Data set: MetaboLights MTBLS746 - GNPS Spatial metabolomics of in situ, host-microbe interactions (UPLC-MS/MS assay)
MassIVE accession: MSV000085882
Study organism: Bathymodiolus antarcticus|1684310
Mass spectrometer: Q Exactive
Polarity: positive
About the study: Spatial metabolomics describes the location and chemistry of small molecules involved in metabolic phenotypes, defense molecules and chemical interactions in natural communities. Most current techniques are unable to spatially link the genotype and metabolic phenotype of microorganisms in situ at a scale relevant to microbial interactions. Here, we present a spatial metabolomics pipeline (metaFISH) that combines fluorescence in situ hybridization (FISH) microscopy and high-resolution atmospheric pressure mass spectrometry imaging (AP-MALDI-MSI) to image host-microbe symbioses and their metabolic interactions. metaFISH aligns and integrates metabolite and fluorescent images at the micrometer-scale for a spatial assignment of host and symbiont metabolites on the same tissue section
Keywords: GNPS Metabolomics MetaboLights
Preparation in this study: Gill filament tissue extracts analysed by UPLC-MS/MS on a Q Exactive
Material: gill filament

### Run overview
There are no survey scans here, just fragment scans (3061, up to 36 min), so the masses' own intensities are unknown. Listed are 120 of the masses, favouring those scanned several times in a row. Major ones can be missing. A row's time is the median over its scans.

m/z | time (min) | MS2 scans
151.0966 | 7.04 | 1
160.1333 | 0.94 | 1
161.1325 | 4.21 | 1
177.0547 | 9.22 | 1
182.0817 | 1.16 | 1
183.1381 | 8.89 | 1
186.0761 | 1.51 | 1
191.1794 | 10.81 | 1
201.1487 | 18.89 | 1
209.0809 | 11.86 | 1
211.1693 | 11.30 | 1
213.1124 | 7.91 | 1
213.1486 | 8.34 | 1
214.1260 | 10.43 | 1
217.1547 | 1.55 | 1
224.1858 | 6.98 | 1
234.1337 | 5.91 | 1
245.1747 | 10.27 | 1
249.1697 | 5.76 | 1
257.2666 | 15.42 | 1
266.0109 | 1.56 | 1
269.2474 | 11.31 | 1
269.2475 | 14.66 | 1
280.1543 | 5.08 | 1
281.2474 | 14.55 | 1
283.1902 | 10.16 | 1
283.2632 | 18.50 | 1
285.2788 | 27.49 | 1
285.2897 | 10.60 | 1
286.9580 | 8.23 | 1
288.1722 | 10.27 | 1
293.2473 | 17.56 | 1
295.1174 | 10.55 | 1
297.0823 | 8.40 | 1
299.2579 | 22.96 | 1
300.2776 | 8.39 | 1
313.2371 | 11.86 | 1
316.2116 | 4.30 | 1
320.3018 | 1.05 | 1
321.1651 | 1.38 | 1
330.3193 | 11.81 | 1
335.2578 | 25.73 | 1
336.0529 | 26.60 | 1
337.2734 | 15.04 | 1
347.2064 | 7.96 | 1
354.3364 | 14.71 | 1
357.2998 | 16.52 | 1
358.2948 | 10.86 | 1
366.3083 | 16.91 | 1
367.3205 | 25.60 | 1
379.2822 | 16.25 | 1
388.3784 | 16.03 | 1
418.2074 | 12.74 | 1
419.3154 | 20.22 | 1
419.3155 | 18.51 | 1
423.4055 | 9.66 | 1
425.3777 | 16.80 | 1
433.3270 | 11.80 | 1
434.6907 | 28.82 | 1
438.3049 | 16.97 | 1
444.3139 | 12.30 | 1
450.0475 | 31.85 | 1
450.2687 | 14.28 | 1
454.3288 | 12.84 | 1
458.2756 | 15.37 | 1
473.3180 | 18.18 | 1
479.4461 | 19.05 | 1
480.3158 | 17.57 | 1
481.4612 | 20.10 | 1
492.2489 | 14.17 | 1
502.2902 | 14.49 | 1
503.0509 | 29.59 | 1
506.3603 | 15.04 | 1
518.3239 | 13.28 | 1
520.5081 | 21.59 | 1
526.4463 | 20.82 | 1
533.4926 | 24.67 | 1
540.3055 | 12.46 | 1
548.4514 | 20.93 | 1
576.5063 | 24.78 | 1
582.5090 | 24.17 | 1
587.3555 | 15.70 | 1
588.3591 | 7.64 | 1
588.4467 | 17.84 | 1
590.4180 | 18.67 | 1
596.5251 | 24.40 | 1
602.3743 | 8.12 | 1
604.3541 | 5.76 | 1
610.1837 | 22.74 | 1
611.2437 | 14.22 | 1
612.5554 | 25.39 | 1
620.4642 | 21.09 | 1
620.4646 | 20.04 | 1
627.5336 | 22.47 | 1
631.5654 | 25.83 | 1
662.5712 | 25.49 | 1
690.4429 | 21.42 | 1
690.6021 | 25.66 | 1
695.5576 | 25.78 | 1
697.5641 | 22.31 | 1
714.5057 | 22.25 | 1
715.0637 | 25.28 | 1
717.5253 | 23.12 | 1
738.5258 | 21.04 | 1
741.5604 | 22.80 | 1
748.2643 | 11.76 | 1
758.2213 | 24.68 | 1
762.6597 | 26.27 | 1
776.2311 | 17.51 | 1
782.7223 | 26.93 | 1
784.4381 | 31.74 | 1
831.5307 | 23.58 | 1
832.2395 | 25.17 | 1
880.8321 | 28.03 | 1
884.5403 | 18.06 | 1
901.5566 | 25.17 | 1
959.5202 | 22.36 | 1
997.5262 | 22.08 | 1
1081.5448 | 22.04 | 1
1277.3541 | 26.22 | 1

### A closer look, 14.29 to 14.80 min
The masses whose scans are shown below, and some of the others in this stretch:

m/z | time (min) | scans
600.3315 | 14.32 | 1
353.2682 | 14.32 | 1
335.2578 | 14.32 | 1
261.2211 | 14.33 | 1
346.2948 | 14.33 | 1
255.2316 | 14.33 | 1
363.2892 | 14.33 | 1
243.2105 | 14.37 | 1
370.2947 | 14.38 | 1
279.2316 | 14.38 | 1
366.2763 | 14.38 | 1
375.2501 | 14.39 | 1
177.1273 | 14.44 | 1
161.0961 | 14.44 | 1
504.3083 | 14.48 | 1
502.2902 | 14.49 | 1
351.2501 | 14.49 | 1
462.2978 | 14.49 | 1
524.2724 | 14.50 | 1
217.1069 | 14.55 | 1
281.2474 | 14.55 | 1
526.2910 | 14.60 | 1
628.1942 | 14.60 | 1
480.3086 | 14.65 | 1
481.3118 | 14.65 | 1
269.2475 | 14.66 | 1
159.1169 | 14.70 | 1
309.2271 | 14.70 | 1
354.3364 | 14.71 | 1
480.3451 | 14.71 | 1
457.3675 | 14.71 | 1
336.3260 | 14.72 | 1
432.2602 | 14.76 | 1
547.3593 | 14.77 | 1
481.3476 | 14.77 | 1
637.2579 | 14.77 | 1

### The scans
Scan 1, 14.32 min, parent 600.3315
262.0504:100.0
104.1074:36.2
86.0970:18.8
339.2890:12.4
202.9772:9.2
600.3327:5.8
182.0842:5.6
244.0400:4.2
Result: Ion formula probably C30H51NO9P+. This spectrum alone may not be enough to confirm it.
Assigned peaks:
  m/z 600.3327 C30H51NO9P+ precursor
  m/z 104.1074 C5H14NO+
  m/z 86.0970 C5H12N+

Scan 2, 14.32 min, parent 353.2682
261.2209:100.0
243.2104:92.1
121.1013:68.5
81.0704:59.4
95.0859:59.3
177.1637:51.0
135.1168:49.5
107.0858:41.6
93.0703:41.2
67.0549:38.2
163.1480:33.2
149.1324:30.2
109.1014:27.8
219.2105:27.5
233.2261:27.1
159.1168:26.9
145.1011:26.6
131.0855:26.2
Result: Ion formula C21H37O4+; adduct and structure open.
Assigned peaks:
  m/z 219.2105 C16H27+
  m/z 177.1637 C13H21+
  m/z 163.1480 C12H19+
  m/z 159.1168 C12H15+
  m/z 149.1324 C11H17+
  m/z 145.1011 C11H13+
  m/z 135.1168 C10H15+
  m/z 131.0855 C10H11+
  m/z 121.1013 C9H13+
  m/z 109.1014 C8H13+
  m/z 107.0858 C8H11+
  m/z 95.0859 C7H11+
  m/z 93.0703 C7H9+
  m/z 81.0704 C6H9+
  m/z 67.0549 C5H7+

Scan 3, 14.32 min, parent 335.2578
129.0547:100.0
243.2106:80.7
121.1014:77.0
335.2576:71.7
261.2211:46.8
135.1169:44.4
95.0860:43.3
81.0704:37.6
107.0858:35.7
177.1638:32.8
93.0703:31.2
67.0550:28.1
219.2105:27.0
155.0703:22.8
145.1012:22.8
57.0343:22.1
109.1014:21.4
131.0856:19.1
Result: Ion formula C21H35O3+; adduct and structure open.
Assigned peaks:
  m/z 335.2576 C21H35O3+ precursor
  m/z 243.2106 C18H27+ (loss of C3H8O3)
  m/z 219.2105 C16H27+
  m/z 177.1638 C13H21+
  m/z 155.0703 C8H11O3+
  m/z 145.1012 C11H13+
  m/z 135.1169 C10H15+
  m/z 131.0856 C10H11+
  m/z 129.0547 C6H9O3+
  m/z 121.1014 C9H13+
  m/z 109.1014 C8H13+
  m/z 107.0858 C8H11+
  m/z 95.0860 C7H11+
  m/z 93.0703 C7H9+
  m/z 81.0704 C6H9+
  m/z 67.0550 C5H7+
  m/z 57.0343 C3H5O+

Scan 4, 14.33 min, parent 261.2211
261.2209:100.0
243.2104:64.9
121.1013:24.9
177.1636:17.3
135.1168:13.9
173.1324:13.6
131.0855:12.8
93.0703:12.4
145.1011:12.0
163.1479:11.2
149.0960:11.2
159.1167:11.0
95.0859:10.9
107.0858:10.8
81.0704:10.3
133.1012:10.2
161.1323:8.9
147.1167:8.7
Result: Ion formula C18H29O+; adduct and structure open.
Assigned peaks:
  m/z 261.2209 C18H29O+ precursor
  m/z 177.1636 C13H21+ (loss of C5H8O)
  m/z 173.1324 C13H17+ (loss of C5H12O)
  m/z 163.1479 C12H19+ (loss of C6H10O)
  m/z 161.1323 C12H17+
  m/z 159.1167 C12H15+
  m/z 149.0960 C10H13O+
  m/z 147.1167 C11H15+
  m/z 145.1011 C11H13+
  m/z 135.1168 C10H15+
  m/z 133.1012 C10H13+
  m/z 131.0855 C10H11+
  m/z 121.1013 C9H13+
  m/z 107.0858 C8H11+
  m/z 95.0859 C7H11+
  m/z 93.0703 C7H9+
  m/z 81.0704 C6H9+

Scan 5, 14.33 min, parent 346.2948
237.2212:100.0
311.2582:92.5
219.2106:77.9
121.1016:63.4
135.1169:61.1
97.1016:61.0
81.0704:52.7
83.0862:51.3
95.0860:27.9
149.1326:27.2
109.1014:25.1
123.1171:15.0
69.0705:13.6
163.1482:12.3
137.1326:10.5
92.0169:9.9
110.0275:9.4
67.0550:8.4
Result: Ion formula C19H40NO4+; adduct and structure open. Class: Glycerolipids.
Assigned peaks:
  m/z 311.2582 C19H35O3+ (loss of H2O + NH3)
  m/z 237.2212 C16H29O+
  m/z 219.2106 C16H27+
  m/z 163.1482 C12H19+
  m/z 149.1326 C11H17+
  m/z 137.1326 C10H17+
  m/z 135.1169 C10H15+
  m/z 123.1171 C9H15+
  m/z 121.1016 C9H13+
  m/z 109.1014 C8H13+
  m/z 97.1016 C7H13+
  m/z 95.0860 C7H11+
  m/z 83.0862 C6H11+
  m/z 81.0704 C6H9+
  m/z 69.0705 C5H9+
  m/z 67.0550 C5H7+

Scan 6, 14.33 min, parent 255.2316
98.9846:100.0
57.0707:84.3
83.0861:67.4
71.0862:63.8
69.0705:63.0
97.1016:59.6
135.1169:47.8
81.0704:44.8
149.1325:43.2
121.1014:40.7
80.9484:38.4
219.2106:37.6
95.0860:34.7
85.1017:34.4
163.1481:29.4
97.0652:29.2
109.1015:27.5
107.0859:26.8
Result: Ion formula C16H31O2+; adduct and structure open.
Assigned peaks:
  m/z 219.2106 C16H27+ (loss of 2 H2O)
  m/z 135.1169 C10H15+
  m/z 121.1014 C9H13+
  m/z 109.1015 C8H13+
  m/z 107.0859 C8H11+
  m/z 97.1016 C7H13+
  m/z 97.0652 C6H9O+
  m/z 95.0860 C7H11+
  m/z 85.1017 C6H13+
  m/z 83.0861 C6H11+
  m/z 81.0704 C6H9+
  m/z 71.0862 C5H11+
  m/z 69.0705 C5H9+
  m/z 57.0707 C4H9+

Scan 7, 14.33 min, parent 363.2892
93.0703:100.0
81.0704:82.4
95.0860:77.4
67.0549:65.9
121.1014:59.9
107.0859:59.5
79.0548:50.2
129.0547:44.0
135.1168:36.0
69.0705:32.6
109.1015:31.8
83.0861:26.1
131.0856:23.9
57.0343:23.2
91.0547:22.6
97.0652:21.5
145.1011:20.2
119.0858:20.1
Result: Ion formula C23H39O3+; adduct and structure open.
Assigned peaks:
  m/z 145.1011 C11H13+
  m/z 135.1168 C10H15+
  m/z 131.0856 C10H11+
  m/z 129.0547 C6H9O3+
  m/z 121.1014 C9H13+
  m/z 119.0858 C9H11+
  m/z 109.1015 C8H13+
  m/z 107.0859 C8H11+
  m/z 97.0652 C6H9O+
  m/z 95.0860 C7H11+
  m/z 93.0703 C7H9+
  m/z 91.0547 C7H7+
  m/z 83.0861 C6H11+
  m/z 81.0704 C6H9+
  m/z 79.0548 C6H7+
  m/z 69.0705 C5H9+
  m/z 67.0549 C5H7+
  m/z 57.0343 C3H5O+

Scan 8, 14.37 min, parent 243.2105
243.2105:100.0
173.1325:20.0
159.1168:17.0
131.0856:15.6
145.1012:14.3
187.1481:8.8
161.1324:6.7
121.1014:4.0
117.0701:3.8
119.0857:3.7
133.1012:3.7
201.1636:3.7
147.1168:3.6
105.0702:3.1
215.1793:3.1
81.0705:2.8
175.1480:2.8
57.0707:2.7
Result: Ion formula C18H27+; adduct and structure open.
Assigned peaks:
  m/z 243.2105 C18H27+ precursor
  m/z 215.1793 C16H23+ (loss of C2H4)
  m/z 201.1636 C15H21+ (loss of C3H6)
  m/z 187.1481 C14H19+ (loss of C4H8)
  m/z 175.1480 C13H19+ (loss of C5H8)
  m/z 173.1325 C13H17+ (loss of C5H10)
  m/z 161.1324 C12H17+ (loss of C6H10)
  m/z 159.1168 C12H15+ (loss of C6H12)
  m/z 147.1168 C11H15+ (loss of C7H12)
  m/z 145.1012 C11H13+ (loss of C7H14)
  m/z 133.1012 C10H13+
  m/z 131.0856 C10H11+
  m/z 121.1014 C9H13+
  m/z 119.0857 C9H11+
  m/z 117.0701 C9H9+
  m/z 105.0702 C8H9+
  m/z 81.0705 C6H9+
  m/z 57.0707 C4H9+

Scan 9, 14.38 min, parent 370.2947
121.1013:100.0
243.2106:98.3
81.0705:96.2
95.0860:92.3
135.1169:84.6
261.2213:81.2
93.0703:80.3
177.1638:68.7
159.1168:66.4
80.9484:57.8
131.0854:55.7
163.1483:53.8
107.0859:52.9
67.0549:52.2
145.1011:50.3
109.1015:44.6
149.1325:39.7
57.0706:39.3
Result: Level 3: C21H36O4 | [M+NH4]+ | MG 18:3 or isomer. Compound class: monoacylglycerol.
Assigned peaks:
  m/z 261.2213 C18H29O+
  m/z 243.2106 C18H27+
  m/z 163.1483 C12H19+
  m/z 159.1168 C12H15+
  m/z 149.1325 C11H17+
  m/z 145.1011 C11H13+
  m/z 135.1169 C10H15+
  m/z 131.0854 C10H11+
  m/z 121.1013 C9H13+
  m/z 109.1015 C8H13+
  m/z 107.0859 C8H11+
  m/z 95.0860 C7H11+
  m/z 93.0703 C7H9+
  m/z 81.0705 C6H9+

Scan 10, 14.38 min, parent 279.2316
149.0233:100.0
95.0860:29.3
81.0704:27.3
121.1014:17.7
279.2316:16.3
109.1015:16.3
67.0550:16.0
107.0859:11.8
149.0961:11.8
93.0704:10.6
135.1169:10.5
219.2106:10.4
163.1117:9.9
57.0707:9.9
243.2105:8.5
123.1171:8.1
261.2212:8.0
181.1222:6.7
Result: Ion formula C18H31O2+; adduct and structure open. Class: Fatty Acyls. A better scan would help confirm this.
Assigned peaks:
  m/z 279.2316 C18H31O2+ precursor
  m/z 261.2212 C18H29O+ (loss of H2O)
  m/z 243.2105 C18H27+ (loss of 2 H2O)
  m/z 219.2106 C16H27+ (loss of C2H4O2)
  m/z 181.1222 C11H17O2+ (loss of C7H14)
  m/z 163.1117 C11H15O+
  m/z 149.0961 C10H13O+
  m/z 135.1169 C10H15+
  m/z 123.1171 C9H15+
  m/z 121.1014 C9H13+
  m/z 109.1015 C8H13+
  m/z 107.0859 C8H11+
  m/z 95.0860 C7H11+
  m/z 93.0704 C7H9+
  m/z 81.0704 C6H9+
  m/z 67.0550 C5H7+
  m/z 57.0707 C4H9+

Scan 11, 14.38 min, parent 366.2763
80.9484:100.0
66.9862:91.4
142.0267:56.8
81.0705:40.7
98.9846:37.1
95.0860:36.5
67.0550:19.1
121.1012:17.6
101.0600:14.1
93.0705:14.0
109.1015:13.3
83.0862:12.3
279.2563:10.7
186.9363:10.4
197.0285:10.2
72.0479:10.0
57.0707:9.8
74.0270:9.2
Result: Fragments with one fitting formula: 121.1012 C9H13+, 109.1015 C8H13+, 101.0600 C5H9O2+, 95.0860 C7H11+, 93.0705 C7H9+, 83.0862 C6H11+, 81.0705 C6H9+, 67.0550 C5H7+. No confident formula. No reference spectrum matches.

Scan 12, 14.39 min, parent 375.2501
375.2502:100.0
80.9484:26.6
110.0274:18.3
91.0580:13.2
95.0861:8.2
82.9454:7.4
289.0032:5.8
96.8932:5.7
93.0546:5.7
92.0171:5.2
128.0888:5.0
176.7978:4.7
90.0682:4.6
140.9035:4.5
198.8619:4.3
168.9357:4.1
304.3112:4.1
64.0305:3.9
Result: Elutes with scan 9, and together they fit one molecule, C21H36O4, as [M+NH4]+ there and [M+Na]+ here. So this ion is probably C21H36NaO4+.

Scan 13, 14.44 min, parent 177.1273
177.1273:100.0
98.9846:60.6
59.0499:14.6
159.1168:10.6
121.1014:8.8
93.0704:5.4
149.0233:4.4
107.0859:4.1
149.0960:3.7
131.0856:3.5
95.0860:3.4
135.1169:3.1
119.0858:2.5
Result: Ion formula C12H17O+; adduct and structure open.

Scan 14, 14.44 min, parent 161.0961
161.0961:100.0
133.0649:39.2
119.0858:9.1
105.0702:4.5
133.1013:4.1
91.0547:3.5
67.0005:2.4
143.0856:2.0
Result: Ion formula C11H13O+; adduct and structure open.
Assigned peaks:
  m/z 161.0961 C11H13O+ precursor
  m/z 143.0856 C11H11+ (loss of H2O)
  m/z 133.1013 C10H13+ (loss of CO)
  m/z 133.0649 C9H9O+ (loss of C2H4)
  m/z 119.0858 C9H11+ (loss of C2H2O)
  m/z 105.0702 C8H9+ (loss of C3H4O)
  m/z 91.0547 C7H7+ (loss of C4H6O)

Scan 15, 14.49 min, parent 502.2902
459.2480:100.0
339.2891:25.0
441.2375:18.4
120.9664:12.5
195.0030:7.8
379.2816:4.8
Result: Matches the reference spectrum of LPE 18:1: C23H46NO7P, ion [M+Na]+. Compound class: lysophosphatidylethanolamine.
Assigned peaks:
  m/z 459.2480 C21H41NaO7P+ (loss of C2H5N)
  m/z 441.2375 C21H39NaO6P+ (loss of C2H7NO)
  m/z 379.2816 C21H40NaO4+
  m/z 195.0030 C3H9NaO6P+

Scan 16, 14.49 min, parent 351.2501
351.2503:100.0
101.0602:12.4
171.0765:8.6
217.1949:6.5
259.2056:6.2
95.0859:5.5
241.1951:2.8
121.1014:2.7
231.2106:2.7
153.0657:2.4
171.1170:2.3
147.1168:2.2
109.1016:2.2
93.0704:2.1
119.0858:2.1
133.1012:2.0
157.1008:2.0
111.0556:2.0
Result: A weak lead: MG 16:1, C19H36O4, [M+Na]+. This ion alone may not settle the call.
Assigned peaks:
  m/z 351.2503 C19H36NaO4+ precursor
  m/z 259.2056 C18H27O+
  m/z 241.1951 C18H25+
  m/z 231.2106 C17H27+
  m/z 217.1949 C16H25+
  m/z 171.1170 C13H15+
  m/z 157.1008 C12H13+
  m/z 147.1168 C11H15+
  m/z 133.1012 C10H13+
  m/z 121.1014 C9H13+
  m/z 119.0858 C9H11+
  m/z 109.1016 C8H13+
  m/z 101.0602 C5H9O2+
  m/z 95.0859 C7H11+
  m/z 93.0704 C7H9+

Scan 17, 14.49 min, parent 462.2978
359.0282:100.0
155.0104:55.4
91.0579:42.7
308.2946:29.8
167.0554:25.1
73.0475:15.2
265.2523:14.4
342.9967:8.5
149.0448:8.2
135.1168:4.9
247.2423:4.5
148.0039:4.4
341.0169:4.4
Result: Ion formula probably C23H45NO6P+. A better scan would help confirm this. Much of the strong signal is not assigned to this ion.

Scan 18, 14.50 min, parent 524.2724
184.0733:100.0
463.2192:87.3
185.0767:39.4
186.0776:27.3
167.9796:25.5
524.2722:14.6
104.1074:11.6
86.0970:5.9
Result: Comes out with scan 15, and the two masses fit one molecule, C23H46NO7P, as [M+Na]+ there and [M+2Na-H]+ here. From this scan alone: Fragments with one fitting formula: 104.1074 C5H14NO+, 86.0970 C5H12N+. No confident formula. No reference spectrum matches.

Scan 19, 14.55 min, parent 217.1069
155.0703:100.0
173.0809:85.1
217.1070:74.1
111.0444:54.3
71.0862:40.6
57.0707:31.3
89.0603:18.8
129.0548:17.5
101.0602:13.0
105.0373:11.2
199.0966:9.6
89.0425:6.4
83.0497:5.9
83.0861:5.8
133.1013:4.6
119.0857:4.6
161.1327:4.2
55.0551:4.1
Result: Ion formula C10H17O5+; adduct and structure open.
Assigned peaks:
  m/z 217.1070 C10H17O5+ precursor
  m/z 199.0966 C10H15O4+ (loss of H2O)
  m/z 173.0809 C8H13O4+ (loss of C2H4O)
  m/z 155.0703 C8H11O3+ (loss of C2H6O2)
  m/z 129.0548 C6H9O3+ (loss of C4H8O2)
  m/z 119.0857 C9H11+
  m/z 111.0444 C6H7O2+
  m/z 101.0602 C5H9O2+
  m/z 89.0603 C4H9O2+
  m/z 83.0861 C6H11+
  m/z 83.0497 C5H7O+
  m/z 71.0862 C5H11+
  m/z 57.0707 C4H9+
  m/z 55.0551 C4H7+

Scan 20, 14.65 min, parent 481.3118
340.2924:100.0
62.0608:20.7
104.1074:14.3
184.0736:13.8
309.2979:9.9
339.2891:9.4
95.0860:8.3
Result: Ion formula C23H47NO7P+; adduct and structure open. The selected precursor is its M+1 isotope peak.

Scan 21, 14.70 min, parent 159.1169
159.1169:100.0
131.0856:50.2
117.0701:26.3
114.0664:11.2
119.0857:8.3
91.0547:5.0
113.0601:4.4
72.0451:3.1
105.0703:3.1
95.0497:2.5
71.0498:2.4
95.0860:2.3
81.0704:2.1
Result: Ion formula C12H15+; adduct and structure open.
Assigned peaks:
  m/z 159.1169 C12H15+ precursor
  m/z 131.0856 C10H11+ (loss of C2H4)
  m/z 119.0857 C9H11+ (loss of C3H4)
  m/z 117.0701 C9H9+ (loss of C3H6)
  m/z 105.0703 C8H9+ (loss of C4H6)
  m/z 95.0860 C7H11+ (loss of C5H4)
  m/z 91.0547 C7H7+ (loss of C5H8)
  m/z 81.0704 C6H9+ (loss of C6H6)

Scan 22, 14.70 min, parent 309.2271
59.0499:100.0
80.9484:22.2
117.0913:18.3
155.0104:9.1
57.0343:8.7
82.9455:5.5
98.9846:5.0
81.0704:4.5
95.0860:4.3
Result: Likely formula C15H32O6 ([M+H]+, ion C15H33O6+). Class: Organooxygen compounds.
Assigned peaks:
  m/z 117.0913 C6H13O2+
  m/z 95.0860 C7H11+
  m/z 81.0704 C6H9+
  m/z 59.0499 C3H7O+
  m/z 57.0343 C3H5O+

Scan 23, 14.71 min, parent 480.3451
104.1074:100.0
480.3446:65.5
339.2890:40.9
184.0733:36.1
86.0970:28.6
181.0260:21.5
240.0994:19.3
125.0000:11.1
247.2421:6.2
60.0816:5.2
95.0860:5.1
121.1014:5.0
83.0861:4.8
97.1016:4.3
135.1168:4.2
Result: Likely formula C24H50NO6P ([M+H]+, ion C24H51NO6P+). Class: Glycerophospholipids.
Assigned peaks:
  m/z 480.3446 C24H51NO6P+ precursor
  m/z 247.2421 C18H31+
  m/z 240.0994 C8H19NO5P+
  m/z 184.0733 C5H15NO4P+
  m/z 181.0260 C5H10O5P+
  m/z 135.1168 C10H15+
  m/z 125.0000 C2H6O4P+
  m/z 121.1014 C9H13+
  m/z 104.1074 C5H14NO+
  m/z 97.1016 C7H13+
  m/z 95.0860 C7H11+
  m/z 86.0970 C5H12N+
  m/z 83.0861 C6H11+
  m/z 60.0816 C3H10N+

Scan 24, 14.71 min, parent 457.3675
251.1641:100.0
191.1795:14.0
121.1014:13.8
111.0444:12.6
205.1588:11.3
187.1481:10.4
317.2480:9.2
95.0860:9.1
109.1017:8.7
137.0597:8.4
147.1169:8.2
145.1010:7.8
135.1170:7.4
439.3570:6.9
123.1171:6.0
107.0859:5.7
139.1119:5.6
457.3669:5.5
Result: Ion formula C30H49O3+; adduct and structure open.
Assigned peaks:
  m/z 457.3669 C30H49O3+ precursor
  m/z 439.3570 C30H47O2+ (loss of H2O)
  m/z 317.2480 C21H33O2+
  m/z 251.1641 C15H23O3+
  m/z 205.1588 C14H21O+
  m/z 191.1795 C14H23+
  m/z 187.1481 C14H19+
  m/z 147.1169 C11H15+
  m/z 145.1010 C11H13+
  m/z 139.1119 C9H15O+
  m/z 137.0597 C8H9O2+
  m/z 135.1170 C10H15+
  m/z 123.1171 C9H15+
  m/z 121.1014 C9H13+
  m/z 111.0444 C6H7O2+
  m/z 109.1017 C8H13+
  m/z 107.0859 C8H11+
  m/z 95.0860 C7H11+

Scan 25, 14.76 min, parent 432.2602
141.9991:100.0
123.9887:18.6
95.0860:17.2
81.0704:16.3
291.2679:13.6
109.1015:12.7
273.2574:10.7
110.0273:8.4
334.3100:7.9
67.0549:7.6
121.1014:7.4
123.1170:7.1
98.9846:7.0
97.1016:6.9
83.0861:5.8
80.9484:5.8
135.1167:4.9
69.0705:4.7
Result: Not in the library, but it fragments like FA 20:2 amide of taurine offset by +15.9772 = +S -O. Likely C22H41NO3S2, observed as [M+H]+. The link is tentative.
Assigned peaks:
  m/z 141.9991 C2H8NO2S2+
  m/z 135.1167 C10H15+
  m/z 123.9887 C2H6NOS2+
  m/z 123.1170 C9H15+
  m/z 121.1014 C9H13+
  m/z 109.1015 C8H13+
  m/z 97.1016 C7H13+
  m/z 95.0860 C7H11+
  m/z 83.0861 C6H11+
  m/z 81.0704 C6H9+

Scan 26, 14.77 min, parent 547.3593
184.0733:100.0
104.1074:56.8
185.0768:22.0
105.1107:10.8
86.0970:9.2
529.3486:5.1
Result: Fragments with one fitting formula: 104.1074 C5H14NO+, 86.0970 C5H12N+. No confident formula. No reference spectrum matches.

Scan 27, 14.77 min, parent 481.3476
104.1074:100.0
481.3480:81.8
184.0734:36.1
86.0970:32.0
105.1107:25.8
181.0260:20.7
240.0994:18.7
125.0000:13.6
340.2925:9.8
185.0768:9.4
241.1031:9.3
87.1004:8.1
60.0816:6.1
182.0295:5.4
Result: Fragments with one fitting formula: 104.1074 C5H14NO+, 86.0970 C5H12N+. No confident formula. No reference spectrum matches.

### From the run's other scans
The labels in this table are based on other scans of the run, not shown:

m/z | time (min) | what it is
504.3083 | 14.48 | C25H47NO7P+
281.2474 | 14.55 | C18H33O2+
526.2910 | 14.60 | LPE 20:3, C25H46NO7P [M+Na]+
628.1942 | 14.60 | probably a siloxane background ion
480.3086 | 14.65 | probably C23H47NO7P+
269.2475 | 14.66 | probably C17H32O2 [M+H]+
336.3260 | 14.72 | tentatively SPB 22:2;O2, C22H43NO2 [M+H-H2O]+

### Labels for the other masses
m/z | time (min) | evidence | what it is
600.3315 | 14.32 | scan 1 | tentatively C30H51NO9P+
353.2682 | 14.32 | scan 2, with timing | probably [M+H]+ of the molecule that gives 370.2947 (tentatively MG 18:3 or an isomer)
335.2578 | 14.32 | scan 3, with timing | probably [M+H-H2O]+ of the molecule that gives 370.2947 (tentatively MG 18:3 or an isomer)
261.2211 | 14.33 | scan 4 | C18H29O+
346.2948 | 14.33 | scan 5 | C19H40NO4+
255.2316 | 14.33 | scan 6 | C16H31O2+
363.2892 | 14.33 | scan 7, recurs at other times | C23H39O3+ (perhaps background, or a peak's tail)
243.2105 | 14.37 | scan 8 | C18H27+
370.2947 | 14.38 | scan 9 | tentatively MG 18:3 or an isomer, C21H36O4 [M+NH4]+
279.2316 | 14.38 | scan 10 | probably C18H31O2+
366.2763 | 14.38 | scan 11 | unlabelled
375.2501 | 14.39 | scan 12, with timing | probably [M+Na]+ of the molecule that gives 370.2947 (tentatively MG 18:3 or an isomer)
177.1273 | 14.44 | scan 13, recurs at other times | probably C12H17O+ (perhaps background, or a peak's tail)
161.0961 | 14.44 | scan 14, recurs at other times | C11H13O+ (perhaps background, or a peak's tail)
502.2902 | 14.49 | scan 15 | putatively LPE 18:1, C23H46NO7P [M+Na]+
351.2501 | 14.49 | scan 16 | tentatively MG 16:1, C19H36O4 [M+Na]+
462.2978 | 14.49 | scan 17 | tentatively C23H45NO6P+ (the spectrum may be mixed)
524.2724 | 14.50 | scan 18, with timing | probably [M+2Na-H]+ of the molecule that gives 502.2902 (putatively LPE 18:1)
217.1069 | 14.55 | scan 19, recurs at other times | C10H17O5+ (perhaps background, or a peak's tail)
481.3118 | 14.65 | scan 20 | perhaps an isotope peak of C23H47NO7P+
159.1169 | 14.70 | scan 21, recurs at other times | C12H15+ (perhaps background, or a peak's tail)
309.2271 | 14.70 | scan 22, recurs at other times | probably C15H32O6 [M+H]+ (perhaps background, or a peak's tail)
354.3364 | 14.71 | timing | probably [M+H]+ of the molecule that gives 336.3260 (tentatively SPB 22:2;O2)
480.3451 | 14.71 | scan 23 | probably C24H50NO6P [M+H]+
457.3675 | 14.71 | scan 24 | C30H49O3+
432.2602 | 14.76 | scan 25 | probably C22H41NO3S2 [M+H]+
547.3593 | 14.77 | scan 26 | unlabelled
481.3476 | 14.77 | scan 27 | unlabelled
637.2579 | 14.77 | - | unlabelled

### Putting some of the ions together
- At 14.38 min, 4 masses probably come from one molecule, tentatively MG 18:3 or an isomer (C21H36O4): 370.2947 [M+NH4]+, 353.2682 [M+H]+, 375.2501 [M+Na]+ and 335.2578 [M+H-H2O]+.
- At 14.49 min, 2 masses probably come from one molecule, putatively LPE 18:1 (C23H46NO7P): 502.2902 [M+Na]+ and 524.2724 [M+2Na-H]+.
- At 14.72 min, 2 masses probably come from one molecule, tentatively SPB 22:2;O2 (C22H43NO2): 336.3260 [M+H-H2O]+ and 354.3364 [M+H]+.